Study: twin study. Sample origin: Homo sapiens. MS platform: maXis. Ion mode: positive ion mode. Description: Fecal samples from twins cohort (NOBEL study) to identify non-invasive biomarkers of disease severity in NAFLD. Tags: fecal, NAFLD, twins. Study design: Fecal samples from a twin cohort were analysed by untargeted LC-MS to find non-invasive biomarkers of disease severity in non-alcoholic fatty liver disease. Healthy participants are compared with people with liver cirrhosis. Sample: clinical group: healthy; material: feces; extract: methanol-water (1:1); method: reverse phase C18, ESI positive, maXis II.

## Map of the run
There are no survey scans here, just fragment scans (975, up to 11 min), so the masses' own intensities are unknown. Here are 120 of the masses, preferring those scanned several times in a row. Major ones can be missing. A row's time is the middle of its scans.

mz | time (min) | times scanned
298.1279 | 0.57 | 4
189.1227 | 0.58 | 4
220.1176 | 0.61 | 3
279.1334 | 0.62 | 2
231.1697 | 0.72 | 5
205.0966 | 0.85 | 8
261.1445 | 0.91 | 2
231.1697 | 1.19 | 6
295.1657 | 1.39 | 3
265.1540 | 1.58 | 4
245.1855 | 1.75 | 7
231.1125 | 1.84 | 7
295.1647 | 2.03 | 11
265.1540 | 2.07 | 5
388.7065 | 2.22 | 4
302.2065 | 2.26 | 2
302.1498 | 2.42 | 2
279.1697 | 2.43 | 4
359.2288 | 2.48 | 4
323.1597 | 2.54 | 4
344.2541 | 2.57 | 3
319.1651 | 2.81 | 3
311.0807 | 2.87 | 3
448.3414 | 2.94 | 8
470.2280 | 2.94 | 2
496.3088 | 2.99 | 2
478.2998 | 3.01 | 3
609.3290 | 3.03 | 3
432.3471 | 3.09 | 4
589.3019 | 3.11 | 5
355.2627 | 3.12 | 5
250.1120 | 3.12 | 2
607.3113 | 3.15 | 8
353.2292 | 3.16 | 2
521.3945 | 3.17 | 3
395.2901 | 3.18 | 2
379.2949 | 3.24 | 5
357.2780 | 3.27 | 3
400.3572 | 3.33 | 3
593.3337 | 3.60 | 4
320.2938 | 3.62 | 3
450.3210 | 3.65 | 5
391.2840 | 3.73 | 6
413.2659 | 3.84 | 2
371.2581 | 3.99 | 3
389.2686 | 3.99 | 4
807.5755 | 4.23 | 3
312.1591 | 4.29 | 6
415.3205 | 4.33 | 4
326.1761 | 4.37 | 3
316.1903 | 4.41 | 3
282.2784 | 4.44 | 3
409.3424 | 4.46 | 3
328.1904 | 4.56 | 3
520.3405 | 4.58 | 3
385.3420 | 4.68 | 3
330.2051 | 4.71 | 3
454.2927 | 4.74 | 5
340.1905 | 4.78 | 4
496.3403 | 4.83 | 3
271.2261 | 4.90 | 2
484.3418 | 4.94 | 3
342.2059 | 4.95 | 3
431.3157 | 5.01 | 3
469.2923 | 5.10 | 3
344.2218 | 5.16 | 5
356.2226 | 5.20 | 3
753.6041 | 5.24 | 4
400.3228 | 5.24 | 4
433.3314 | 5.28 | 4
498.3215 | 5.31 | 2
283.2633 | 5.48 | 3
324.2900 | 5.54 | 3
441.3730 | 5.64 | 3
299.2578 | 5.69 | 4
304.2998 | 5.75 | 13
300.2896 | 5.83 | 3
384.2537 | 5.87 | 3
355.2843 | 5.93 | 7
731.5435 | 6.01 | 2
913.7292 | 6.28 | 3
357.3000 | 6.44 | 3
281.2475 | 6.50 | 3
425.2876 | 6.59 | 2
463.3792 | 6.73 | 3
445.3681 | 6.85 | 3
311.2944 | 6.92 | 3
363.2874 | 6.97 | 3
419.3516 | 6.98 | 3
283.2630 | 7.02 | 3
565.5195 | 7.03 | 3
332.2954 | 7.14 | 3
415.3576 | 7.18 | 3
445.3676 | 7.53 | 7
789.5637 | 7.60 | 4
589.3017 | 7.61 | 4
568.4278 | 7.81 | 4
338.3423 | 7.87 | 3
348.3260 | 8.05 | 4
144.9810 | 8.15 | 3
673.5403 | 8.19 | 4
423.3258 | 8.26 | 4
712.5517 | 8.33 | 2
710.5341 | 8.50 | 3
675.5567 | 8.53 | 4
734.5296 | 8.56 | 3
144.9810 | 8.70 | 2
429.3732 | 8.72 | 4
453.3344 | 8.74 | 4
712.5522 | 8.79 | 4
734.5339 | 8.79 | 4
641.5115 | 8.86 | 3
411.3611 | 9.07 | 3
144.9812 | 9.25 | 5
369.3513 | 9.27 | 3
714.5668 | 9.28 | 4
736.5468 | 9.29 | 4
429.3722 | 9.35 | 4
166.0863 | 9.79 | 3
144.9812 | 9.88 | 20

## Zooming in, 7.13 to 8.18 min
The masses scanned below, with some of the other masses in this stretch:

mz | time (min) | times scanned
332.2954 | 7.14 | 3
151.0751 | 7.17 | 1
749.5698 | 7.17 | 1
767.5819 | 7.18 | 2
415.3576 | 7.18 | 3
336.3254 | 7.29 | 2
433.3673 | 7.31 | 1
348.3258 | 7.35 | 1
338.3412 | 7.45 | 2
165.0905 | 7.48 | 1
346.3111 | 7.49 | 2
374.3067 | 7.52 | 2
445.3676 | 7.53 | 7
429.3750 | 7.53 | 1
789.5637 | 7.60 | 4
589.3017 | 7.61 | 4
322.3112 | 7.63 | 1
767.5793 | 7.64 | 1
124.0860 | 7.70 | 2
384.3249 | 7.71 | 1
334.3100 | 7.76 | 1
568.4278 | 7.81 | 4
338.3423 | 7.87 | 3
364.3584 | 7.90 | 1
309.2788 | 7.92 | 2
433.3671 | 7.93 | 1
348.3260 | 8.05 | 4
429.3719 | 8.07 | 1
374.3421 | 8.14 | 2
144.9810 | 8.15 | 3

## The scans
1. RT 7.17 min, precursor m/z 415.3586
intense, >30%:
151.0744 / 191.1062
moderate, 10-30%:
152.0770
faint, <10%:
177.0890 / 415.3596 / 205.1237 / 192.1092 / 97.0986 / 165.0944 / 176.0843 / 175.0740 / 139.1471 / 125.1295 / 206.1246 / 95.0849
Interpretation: Ion formula probably C28H47O2+. This scan alone may not settle the call.
Ranked candidates for C28H46O2 [M+H]+: dehydro-gamma-tocopherol, Cc1c(O)cc2c(c1C)OC(C)(CCCC(C)CCCC(C)CCCC(C)C)C=C2, p=10%; CC(=CCCC1(C)CCc2cc(O)c(C)c(C)c2O1)CCCC(C)CCCC(C)C, p=6%; CC(C)=CCCC(C)CCCC(C)CCCC1(C)CCc2cc(O)c(C)c(C)c2O1, p=6%; CC(=CCCC(C)CCCC1(C)CCc2c(C)c(O)cc(C)c2O1)CCCC(C)C, p=4%; CC(=CCCC(C)CCCC1(C)CCc2cc(O)c(C)c(C)c2O1)CCCC(C)C, p=4%; not listed, p=70%
Assigned peaks: 151.0744 = C9H11O2+; 177.0890 = C11H13O2+; 191.1062 = C12H15O2+; 415.3596 = C28H47O2+ precursor

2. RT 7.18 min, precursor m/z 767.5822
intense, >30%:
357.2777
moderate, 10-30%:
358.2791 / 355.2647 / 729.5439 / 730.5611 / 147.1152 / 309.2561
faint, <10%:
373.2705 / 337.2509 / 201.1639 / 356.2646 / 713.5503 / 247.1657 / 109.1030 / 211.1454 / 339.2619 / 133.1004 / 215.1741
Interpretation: C48H79O7+; most likely C48H78O7 as [M+H]+. No structure assigned.
Ranked candidates for C48H78O7 [M+H]+: CC(CCC(=O)OC1CCC2(C)C(CCC3C2CC(O)C2(C)C(C(C)CCC(=O)O)CCC32)C1)C1CCC2C3CCC4CC(O)CCC4(C)C3CC(O)C12C, p=11%; CC(CCC(=O)OC1CCC2(C)C(C1)CC(O)C1C2CCC2(C)C(C(C)CCC(=O)O)CCC12)C1CCC2C3C(O)CC4CC(O)CCC4(C)C3CCC12C, p=5%; not listed, p=84%
Assigned peaks: 133.1004 = C10H13+; 147.1152 = C11H15+; 201.1639 = C15H21+; 309.2561 = C23H33+; 337.2509 = C24H33O+; 357.2777 = C24H37O2+; 373.2705 = C24H37O3+; 713.5503 = C48H73O4+ loss of 3 H2O

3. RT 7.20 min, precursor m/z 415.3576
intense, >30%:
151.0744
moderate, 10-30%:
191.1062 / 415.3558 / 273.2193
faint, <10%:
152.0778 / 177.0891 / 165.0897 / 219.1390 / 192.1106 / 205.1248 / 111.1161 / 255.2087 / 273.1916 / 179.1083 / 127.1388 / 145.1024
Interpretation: Ion formula probably C28H47O2+. Class: Prenol lipids.
Ranked candidates for C28H46O2 [M+H]+: CC(C)=CCCC(C)CCCC(C)CCCC1(C)CCc2cc(O)c(C)c(C)c2O1, p=28%; CC(C)=CCCC(C)CCCC(C)CCCC1(C)CCc2c(C)c(O)cc(C)c2O1, p=13%; not listed, p=59%
Assigned peaks: 151.0744 = C9H11O2+; 165.0897 = C10H13O2+; 177.0891 = C11H13O2+; 191.1062 = C12H15O2+; 273.2193 = C19H29O+; 415.3558 = C28H47O2+ precursor

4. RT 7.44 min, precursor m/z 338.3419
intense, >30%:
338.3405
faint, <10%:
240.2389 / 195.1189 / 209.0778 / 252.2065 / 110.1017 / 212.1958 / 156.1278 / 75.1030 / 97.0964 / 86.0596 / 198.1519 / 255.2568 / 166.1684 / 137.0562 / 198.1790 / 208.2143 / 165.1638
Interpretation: Ion formula probably C22H44NO+. This scan alone may not settle the call.

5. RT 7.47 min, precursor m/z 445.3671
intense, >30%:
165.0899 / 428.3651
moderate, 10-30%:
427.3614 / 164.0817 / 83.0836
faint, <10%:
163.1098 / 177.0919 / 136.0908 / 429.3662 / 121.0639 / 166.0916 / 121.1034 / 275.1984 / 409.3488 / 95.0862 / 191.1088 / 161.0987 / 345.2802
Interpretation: Ion formula probably C29H49O3+. This scan alone may not settle the call.
Assigned peaks: 121.0639 = C8H9O+; 164.0817 = C10H12O2+•; 165.0899 = C10H13O2+; 275.1984 = C18H27O2+; 428.3651 = C29H48O2+•

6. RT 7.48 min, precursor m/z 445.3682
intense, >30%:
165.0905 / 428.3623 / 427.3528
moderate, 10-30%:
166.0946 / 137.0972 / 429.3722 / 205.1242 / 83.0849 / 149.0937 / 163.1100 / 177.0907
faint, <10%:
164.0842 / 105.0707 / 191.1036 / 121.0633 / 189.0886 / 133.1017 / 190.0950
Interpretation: C29H49O3+; most likely C29H48O3 as [M+H]+. No structure assigned. Class: Prenol lipids.
Ranked candidates for C29H48O3 [M+H]+: Cc1c(C)c2c(c(C)c1O)CC(=O)C(C)(CCCC(C)CCCC(C)CCCC(C)C)O2, p=4%; Cc1c(C)c2c(c(C)c1O)CCC(C)(CCCC(C)CCCC(C)CCCC(C)C=O)O2 (in silico), p=3%; Cc1c(C)c2c(c(C)c1O)CCC(C)(CCCC(C)CCCC(C)CCCC1(C)CO1)O2 (in silico), p=3%; not listed, p=90%
Assigned peaks: 83.0849 = C6H11+; 121.0633 = C8H9O+; 163.1100 = C11H15O+; 165.0905 = C10H13O2+; 177.0907 = C11H13O2+; 427.3528 = C29H47O2+ loss of H2O; 428.3623 = C29H48O2+•

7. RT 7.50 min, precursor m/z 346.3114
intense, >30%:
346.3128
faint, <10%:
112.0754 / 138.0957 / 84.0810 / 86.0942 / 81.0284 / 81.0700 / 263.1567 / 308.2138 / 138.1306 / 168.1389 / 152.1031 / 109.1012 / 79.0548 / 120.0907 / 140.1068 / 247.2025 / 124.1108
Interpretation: By mass alone: 140.1068 C8H14NO+, 124.1108 C8H14N+, 112.0754 C6H10NO+, 109.1012 C8H13+, 84.0810 C5H10N+, 81.0700 C6H9+, 79.0548 C6H7+. Possible markers: 84.0810 (lysine or pipecolate immonium). Formula: undetermined. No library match.

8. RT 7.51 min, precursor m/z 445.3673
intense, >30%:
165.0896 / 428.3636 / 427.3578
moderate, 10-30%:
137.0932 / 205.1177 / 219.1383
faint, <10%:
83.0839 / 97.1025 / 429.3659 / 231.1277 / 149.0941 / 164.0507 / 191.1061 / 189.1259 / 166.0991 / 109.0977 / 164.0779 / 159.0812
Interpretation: Composition C29H49O3+; not identified further. This scan alone may not settle the call.
Assigned peaks: 165.0896 = C10H13O2+; 189.1259 = C13H17O+; 191.1061 = C12H15O2+; 428.3636 = C29H48O2+•

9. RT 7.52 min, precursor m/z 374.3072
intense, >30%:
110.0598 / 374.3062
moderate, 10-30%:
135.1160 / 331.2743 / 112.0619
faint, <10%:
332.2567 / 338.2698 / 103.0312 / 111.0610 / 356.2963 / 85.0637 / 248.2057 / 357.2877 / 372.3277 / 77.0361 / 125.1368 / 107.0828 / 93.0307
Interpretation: C24H40NO2+; most likely C24H39NO2 as [M+H]+. No structure assigned. This scan alone may not settle the call.
Assigned peaks: 85.0637 = C5H9O+; 110.0598 = C6H8NO+; 135.1160 = C10H15+; 332.2567 = C21H34NO2+ loss of C3H6; 374.3062 = C24H40NO2+ precursor

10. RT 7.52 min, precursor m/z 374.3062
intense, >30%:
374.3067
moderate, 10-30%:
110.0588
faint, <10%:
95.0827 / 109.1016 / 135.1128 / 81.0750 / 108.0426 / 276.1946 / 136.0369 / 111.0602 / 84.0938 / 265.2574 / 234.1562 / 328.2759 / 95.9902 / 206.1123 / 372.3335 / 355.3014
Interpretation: By mass alone: 109.1016 C8H13+. Candidate ion formulas, none certain: C24H40NO2+ 0.35. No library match.

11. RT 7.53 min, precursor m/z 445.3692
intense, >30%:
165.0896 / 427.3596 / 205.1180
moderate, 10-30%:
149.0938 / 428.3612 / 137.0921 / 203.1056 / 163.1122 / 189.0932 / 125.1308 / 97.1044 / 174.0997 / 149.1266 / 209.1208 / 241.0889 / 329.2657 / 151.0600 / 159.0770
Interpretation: Ion formula probably C29H49O3+. This scan alone may not settle the call. Much of the strong signal is not assigned to this ion.

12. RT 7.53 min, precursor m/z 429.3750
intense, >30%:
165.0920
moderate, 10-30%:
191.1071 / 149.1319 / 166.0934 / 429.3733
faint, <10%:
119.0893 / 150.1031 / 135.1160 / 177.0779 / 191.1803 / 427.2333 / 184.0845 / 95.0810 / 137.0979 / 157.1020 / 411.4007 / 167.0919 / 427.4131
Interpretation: Ion formula probably C29H49O2+. This scan alone may not settle the call.

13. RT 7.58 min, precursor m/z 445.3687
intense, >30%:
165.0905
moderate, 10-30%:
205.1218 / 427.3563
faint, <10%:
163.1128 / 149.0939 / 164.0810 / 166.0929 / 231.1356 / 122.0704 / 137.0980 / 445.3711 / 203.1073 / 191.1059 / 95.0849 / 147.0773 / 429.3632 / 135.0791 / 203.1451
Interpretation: Ion formula probably C29H49O3+. Class: Prenol lipids.
Ranked candidates for C29H48O3 [M+H]+: Cc1c(C)c2c(c(C)c1O)CC(=O)C(C)(CCCC(C)CCCC(C)CCCC(C)C)O2, p=7%; Cc1c(C)c2c(c(C)c1O)CCC(C)(CCCC(C)CCCC(C)CCCC1(C)CO1)O2 (in silico), p=6%; Cc1c(C)c2c(c(C)c1O)CCC(C)(CCCC(C)CCCC(C)CCCC(C)C=O)O2 (in silico), p=5%; not listed, p=82%
Assigned peaks: 95.0849 = C7H11+; 165.0905 = C10H13O2+; 191.1059 = C12H15O2+; 205.1218 = C13H17O2+; 231.1356 = C15H19O2+; 427.3563 = C29H47O2+ loss of H2O

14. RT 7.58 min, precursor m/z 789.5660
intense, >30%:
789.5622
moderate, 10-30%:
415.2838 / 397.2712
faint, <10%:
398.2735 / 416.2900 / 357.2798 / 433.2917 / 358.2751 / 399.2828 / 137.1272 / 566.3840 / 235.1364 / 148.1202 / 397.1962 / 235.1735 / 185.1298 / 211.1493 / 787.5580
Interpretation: Ion formula probably C48H78NaO7+. This scan alone may not settle the call.
Ranked candidates for C48H78O7 [M+Na]+: CC(CCC(=O)O)C1CCC2C3C(O)CC4CC(OC(=O)CCC(C)C5CCC6C7CCC8CC(O)CCC8(C)C7CC(O)C56C)CCC4(C)C3CCC12C, p=3%; CC(CCC(=O)OC1CCC2(C)C(C1)CC(O)C1C2CCC2(C)C(C(C)CCC(=O)O)CCC12)C1CCC2C3C(O)CC4CC(O)CCC4(C)C3CCC12C, p=3%; CC(CCC(=O)OC1CCC2(C)C(CCC3C2CC(O)C2(C)C(C(C)CCC(=O)O)CCC32)C1)C1CCC2C3CCC4CC(O)CCC4(C)C3CC(O)C12C, p=3%; CC(CCC(=O)OC1CC2C(CCC3CC(O)CCC32C)C2CCC(C(C)CCC(=O)O)C12C)C1CCC2C3CCC4CC(O)CCC4(C)C3CC(O)C12C, p=3%; not listed, p=88%
Assigned peaks: 397.1962 = C22H30NaO5+; 399.2828 = C24H40NaO3+; 415.2838 = C26H39O4+; 789.5622 = C48H78NaO7+ precursor

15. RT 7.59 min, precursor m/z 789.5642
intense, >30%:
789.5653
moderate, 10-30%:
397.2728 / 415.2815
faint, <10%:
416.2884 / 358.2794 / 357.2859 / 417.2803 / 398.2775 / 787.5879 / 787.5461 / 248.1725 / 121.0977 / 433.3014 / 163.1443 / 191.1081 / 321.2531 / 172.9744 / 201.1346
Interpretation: Likely CC(CCC(=O)O)C1CCC2C3C(O)CC4CC(OC(=O)CCC(C)C5CCC6C7CCC8CC(O)CCC8(C)C7CC(O)C56C)CCC4(C)C3CCC12C or a close isomer (C48H78O7, [M+Na]+). Class: Steroids and steroid derivatives.
Ranked candidates for C48H78O7 [M+Na]+: CC(CCC(=O)O)C1CCC2C3C(O)CC4CC(OC(=O)CCC(C)C5CCC6C7CCC8CC(O)CCC8(C)C7CC(O)C56C)CCC4(C)C3CCC12C, p=17%; CC(CCC(=O)OC1CCC2(C)C(CCC3C2CC(O)C2(C)C(C(C)CCC(=O)O)CCC32)C1)C1CCC2C3CCC4CC(O)CCC4(C)C3CC(O)C12C, p=10%; CC(CCC(=O)OC1CCC2(C)C(C1)CC(O)C1C2CCC2(C)C(C(C)CCC(=O)O)CCC12)C1CCC2C3C(O)CC4CC(O)CCC4(C)C3CCC12C, p=7%; CC(CCC(=O)OC1CC2CC(O)CCC2(C)C2CCC3(C)C(C(C)CCC(=O)O)CCC3C12)C1CCC2C3C(O)CC4CC(O)CCC4(C)C3CCC12C, p=4%; CC(CCC(=O)OC1CCC2(C)C(CCC3C2CC(O)C2(C)C(C(C)CCC(=O)O)CCC32)C1)C1CCC2C3C(O)CC4CC(O)CCC4(C)C3CCC12C, p=3%; not listed, p=59%
Assigned peaks: 397.2728 = C26H37O3+; 789.5653 = C48H78NaO7+ precursor

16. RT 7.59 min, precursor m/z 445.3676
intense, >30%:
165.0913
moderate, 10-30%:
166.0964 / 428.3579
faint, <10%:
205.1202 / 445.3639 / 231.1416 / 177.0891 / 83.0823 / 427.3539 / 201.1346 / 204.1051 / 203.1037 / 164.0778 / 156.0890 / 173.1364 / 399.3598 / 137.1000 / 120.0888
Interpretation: C29H49O3+; most likely C29H48O3 as [M+H]+. No structure assigned.

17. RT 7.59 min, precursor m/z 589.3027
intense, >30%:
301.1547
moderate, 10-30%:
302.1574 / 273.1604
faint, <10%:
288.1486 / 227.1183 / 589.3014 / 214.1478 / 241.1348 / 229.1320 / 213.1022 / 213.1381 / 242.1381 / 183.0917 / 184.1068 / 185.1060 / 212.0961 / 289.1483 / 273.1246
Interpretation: Ion formula probably C33H41N4O6+.
Assigned peaks: 288.1486 = C19H18N3+; 301.1547 = C17H21N2O3+; 589.3014 = C33H41N4O6+ precursor

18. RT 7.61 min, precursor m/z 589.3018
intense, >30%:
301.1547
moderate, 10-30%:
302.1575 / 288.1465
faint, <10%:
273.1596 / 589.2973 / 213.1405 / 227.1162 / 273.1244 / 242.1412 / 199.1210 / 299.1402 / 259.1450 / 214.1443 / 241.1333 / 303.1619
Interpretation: Ion formula probably C33H41N4O6+.
Assigned peaks: 273.1596 = C16H21N2O2+; 288.1465 = C19H18N3+; 301.1547 = C17H21N2O3+; 589.2973 = C33H41N4O6+ precursor

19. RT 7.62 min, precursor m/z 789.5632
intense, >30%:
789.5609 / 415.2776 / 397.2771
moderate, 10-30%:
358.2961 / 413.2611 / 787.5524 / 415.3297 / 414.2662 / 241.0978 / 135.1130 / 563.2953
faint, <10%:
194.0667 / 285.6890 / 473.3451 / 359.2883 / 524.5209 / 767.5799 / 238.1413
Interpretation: Ion formula probably C48H78NaO7+. This scan alone may not settle the call.

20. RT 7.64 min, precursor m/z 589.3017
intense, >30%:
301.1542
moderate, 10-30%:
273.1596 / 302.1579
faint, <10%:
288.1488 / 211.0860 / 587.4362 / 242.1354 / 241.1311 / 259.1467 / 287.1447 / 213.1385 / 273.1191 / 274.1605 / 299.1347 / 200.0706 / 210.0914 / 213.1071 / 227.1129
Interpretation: C33H41N4O6+; most likely C33H40N4O6 as [M+H]+. No structure assigned.
Ranked candidates for C33H40N4O6 [M+H]+: CCC1=C(C)C(=Cc2[nH]c(Cc3[nH]c(C=C4NC(=O)C(CC)=C4C)c(C)c3CCC(=O)O)c(CCC(=O)O)c2C)NC1=O, p=25%; CCC1=C(C)C(=Cc2[nH]c(Cc3[nH]c(C=C4NC(=O)C(C)=C4CC)c(C)c3CCC(=O)O)c(CCC(=O)O)c2C)NC1=O, p=20%; CCC1=C(C)C(=O)N=C1Cc1[nH]c(Cc2[nH]c(CC3=NC(=O)C(C)=C3CC)c(C)c2CCC(=O)O)c(CCC(=O)O)c1C, p=6%; CCC1=C(C)C(=O)NC1=Cc1[nH]c(Cc2[nH]c(CC3=NC(=O)C(C)=C3CC)c(CCC(=O)O)c2C)c(C)c1CCC(=O)O, p=4%; not listed, p=45%
Assigned peaks: 211.0860 = C13H11N2O+; 241.1311 = C15H17N2O+; 259.1467 = C20H19+; 273.1596 = C16H21N2O2+; 288.1488 = C19H18N3+; 301.1542 = C17H21N2O3+

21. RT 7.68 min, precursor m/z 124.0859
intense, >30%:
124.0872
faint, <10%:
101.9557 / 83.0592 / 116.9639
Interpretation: Composition C6H10N3+; not identified further. This scan alone may not settle the call.

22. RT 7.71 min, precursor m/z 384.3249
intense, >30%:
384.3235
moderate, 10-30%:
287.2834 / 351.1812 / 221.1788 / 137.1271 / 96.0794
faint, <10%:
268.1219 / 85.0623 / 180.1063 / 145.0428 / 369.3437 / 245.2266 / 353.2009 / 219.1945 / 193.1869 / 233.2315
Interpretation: Ion formula probably C24H43NNaO+. This ion alone may not settle the call.

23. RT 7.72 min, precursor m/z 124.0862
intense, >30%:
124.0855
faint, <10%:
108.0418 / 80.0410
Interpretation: Composition C6H10N3+; not identified further. This scan alone may not settle the call.

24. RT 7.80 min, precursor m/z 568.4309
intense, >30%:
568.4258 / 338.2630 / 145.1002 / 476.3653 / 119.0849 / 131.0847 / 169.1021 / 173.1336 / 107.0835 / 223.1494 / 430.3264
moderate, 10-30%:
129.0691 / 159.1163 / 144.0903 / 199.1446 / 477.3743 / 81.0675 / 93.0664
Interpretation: By mass alone: 159.1163 C12H15+, 145.1002 C11H13+, 131.0847 C10H11+, 129.0691 C10H9+, 119.0849 C9H11+. Formula: undetermined. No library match.

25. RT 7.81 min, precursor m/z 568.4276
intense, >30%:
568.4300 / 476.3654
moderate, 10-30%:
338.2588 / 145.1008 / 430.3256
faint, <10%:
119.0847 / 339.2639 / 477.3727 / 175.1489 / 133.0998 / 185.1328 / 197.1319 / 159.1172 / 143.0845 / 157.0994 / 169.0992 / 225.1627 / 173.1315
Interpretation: By mass alone: 173.1315 C13H17+, 145.1008 C11H13+, 143.0845 C11H11+, 133.0998 C10H13+, 119.0847 C9H11+. Formula: undetermined. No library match.

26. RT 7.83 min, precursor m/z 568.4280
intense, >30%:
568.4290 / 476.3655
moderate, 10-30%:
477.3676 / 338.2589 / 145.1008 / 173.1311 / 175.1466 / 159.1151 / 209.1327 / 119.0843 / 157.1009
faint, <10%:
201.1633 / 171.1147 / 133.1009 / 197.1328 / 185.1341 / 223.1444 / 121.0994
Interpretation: By mass alone: 173.1311 C13H17+, 157.1009 C12H13+, 145.1008 C11H13+, 133.1009 C10H13+, 119.0843 C9H11+. Formula: undetermined. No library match.

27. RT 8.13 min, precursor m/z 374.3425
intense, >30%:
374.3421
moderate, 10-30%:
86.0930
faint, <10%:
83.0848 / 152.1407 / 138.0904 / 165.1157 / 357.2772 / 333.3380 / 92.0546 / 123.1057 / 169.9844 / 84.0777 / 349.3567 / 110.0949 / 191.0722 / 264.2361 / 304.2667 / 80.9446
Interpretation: By mass alone: 83.0848 C6H11+. Formula: undetermined. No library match.

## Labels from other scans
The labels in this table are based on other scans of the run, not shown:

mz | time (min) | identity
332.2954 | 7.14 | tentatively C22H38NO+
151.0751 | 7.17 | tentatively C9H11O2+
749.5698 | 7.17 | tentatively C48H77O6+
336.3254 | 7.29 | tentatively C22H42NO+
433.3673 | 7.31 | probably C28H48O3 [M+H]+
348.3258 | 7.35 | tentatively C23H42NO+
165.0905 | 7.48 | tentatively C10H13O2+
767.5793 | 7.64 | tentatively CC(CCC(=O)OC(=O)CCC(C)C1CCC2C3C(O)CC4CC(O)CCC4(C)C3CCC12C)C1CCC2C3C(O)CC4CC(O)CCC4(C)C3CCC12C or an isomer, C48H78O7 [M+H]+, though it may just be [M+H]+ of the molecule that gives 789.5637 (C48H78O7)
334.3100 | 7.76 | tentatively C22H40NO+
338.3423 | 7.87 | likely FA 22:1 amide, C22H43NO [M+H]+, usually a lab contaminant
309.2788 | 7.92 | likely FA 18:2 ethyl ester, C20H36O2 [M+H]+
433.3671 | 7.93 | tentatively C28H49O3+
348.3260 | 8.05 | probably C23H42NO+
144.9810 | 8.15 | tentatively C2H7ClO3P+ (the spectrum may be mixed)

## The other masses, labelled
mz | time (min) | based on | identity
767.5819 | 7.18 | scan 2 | probably C48H78O7 [M+H]+
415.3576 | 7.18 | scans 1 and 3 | tentatively C28H47O2+
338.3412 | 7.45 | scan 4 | tentatively C22H44NO+
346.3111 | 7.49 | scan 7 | unlabelled
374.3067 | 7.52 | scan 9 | probably C24H39NO2 [M+H]+
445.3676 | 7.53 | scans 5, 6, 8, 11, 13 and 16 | probably C29H48O3 [M+H]+
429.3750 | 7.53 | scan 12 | tentatively C29H49O2+
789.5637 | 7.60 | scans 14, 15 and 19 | likely CC(CCC(=O)O)C1CCC2C3C(O)CC4CC(OC(=O)CCC(C)C5CCC6C7CCC8CC(O)CCC8(C)C7CC(O)C56C)CCC4(C)C3CCC12C or an isomer, C48H78O7 [M+Na]+
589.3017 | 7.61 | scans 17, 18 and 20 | probably C33H40N4O6 [M+H]+
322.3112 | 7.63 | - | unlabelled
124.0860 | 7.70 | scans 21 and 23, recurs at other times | probably C6H10N3+ (perhaps background, or a peak's tail)
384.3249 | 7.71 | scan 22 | tentatively C24H43NNaO+
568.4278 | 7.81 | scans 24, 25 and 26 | unlabelled
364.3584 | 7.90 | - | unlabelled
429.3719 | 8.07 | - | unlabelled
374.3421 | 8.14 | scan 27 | unlabelled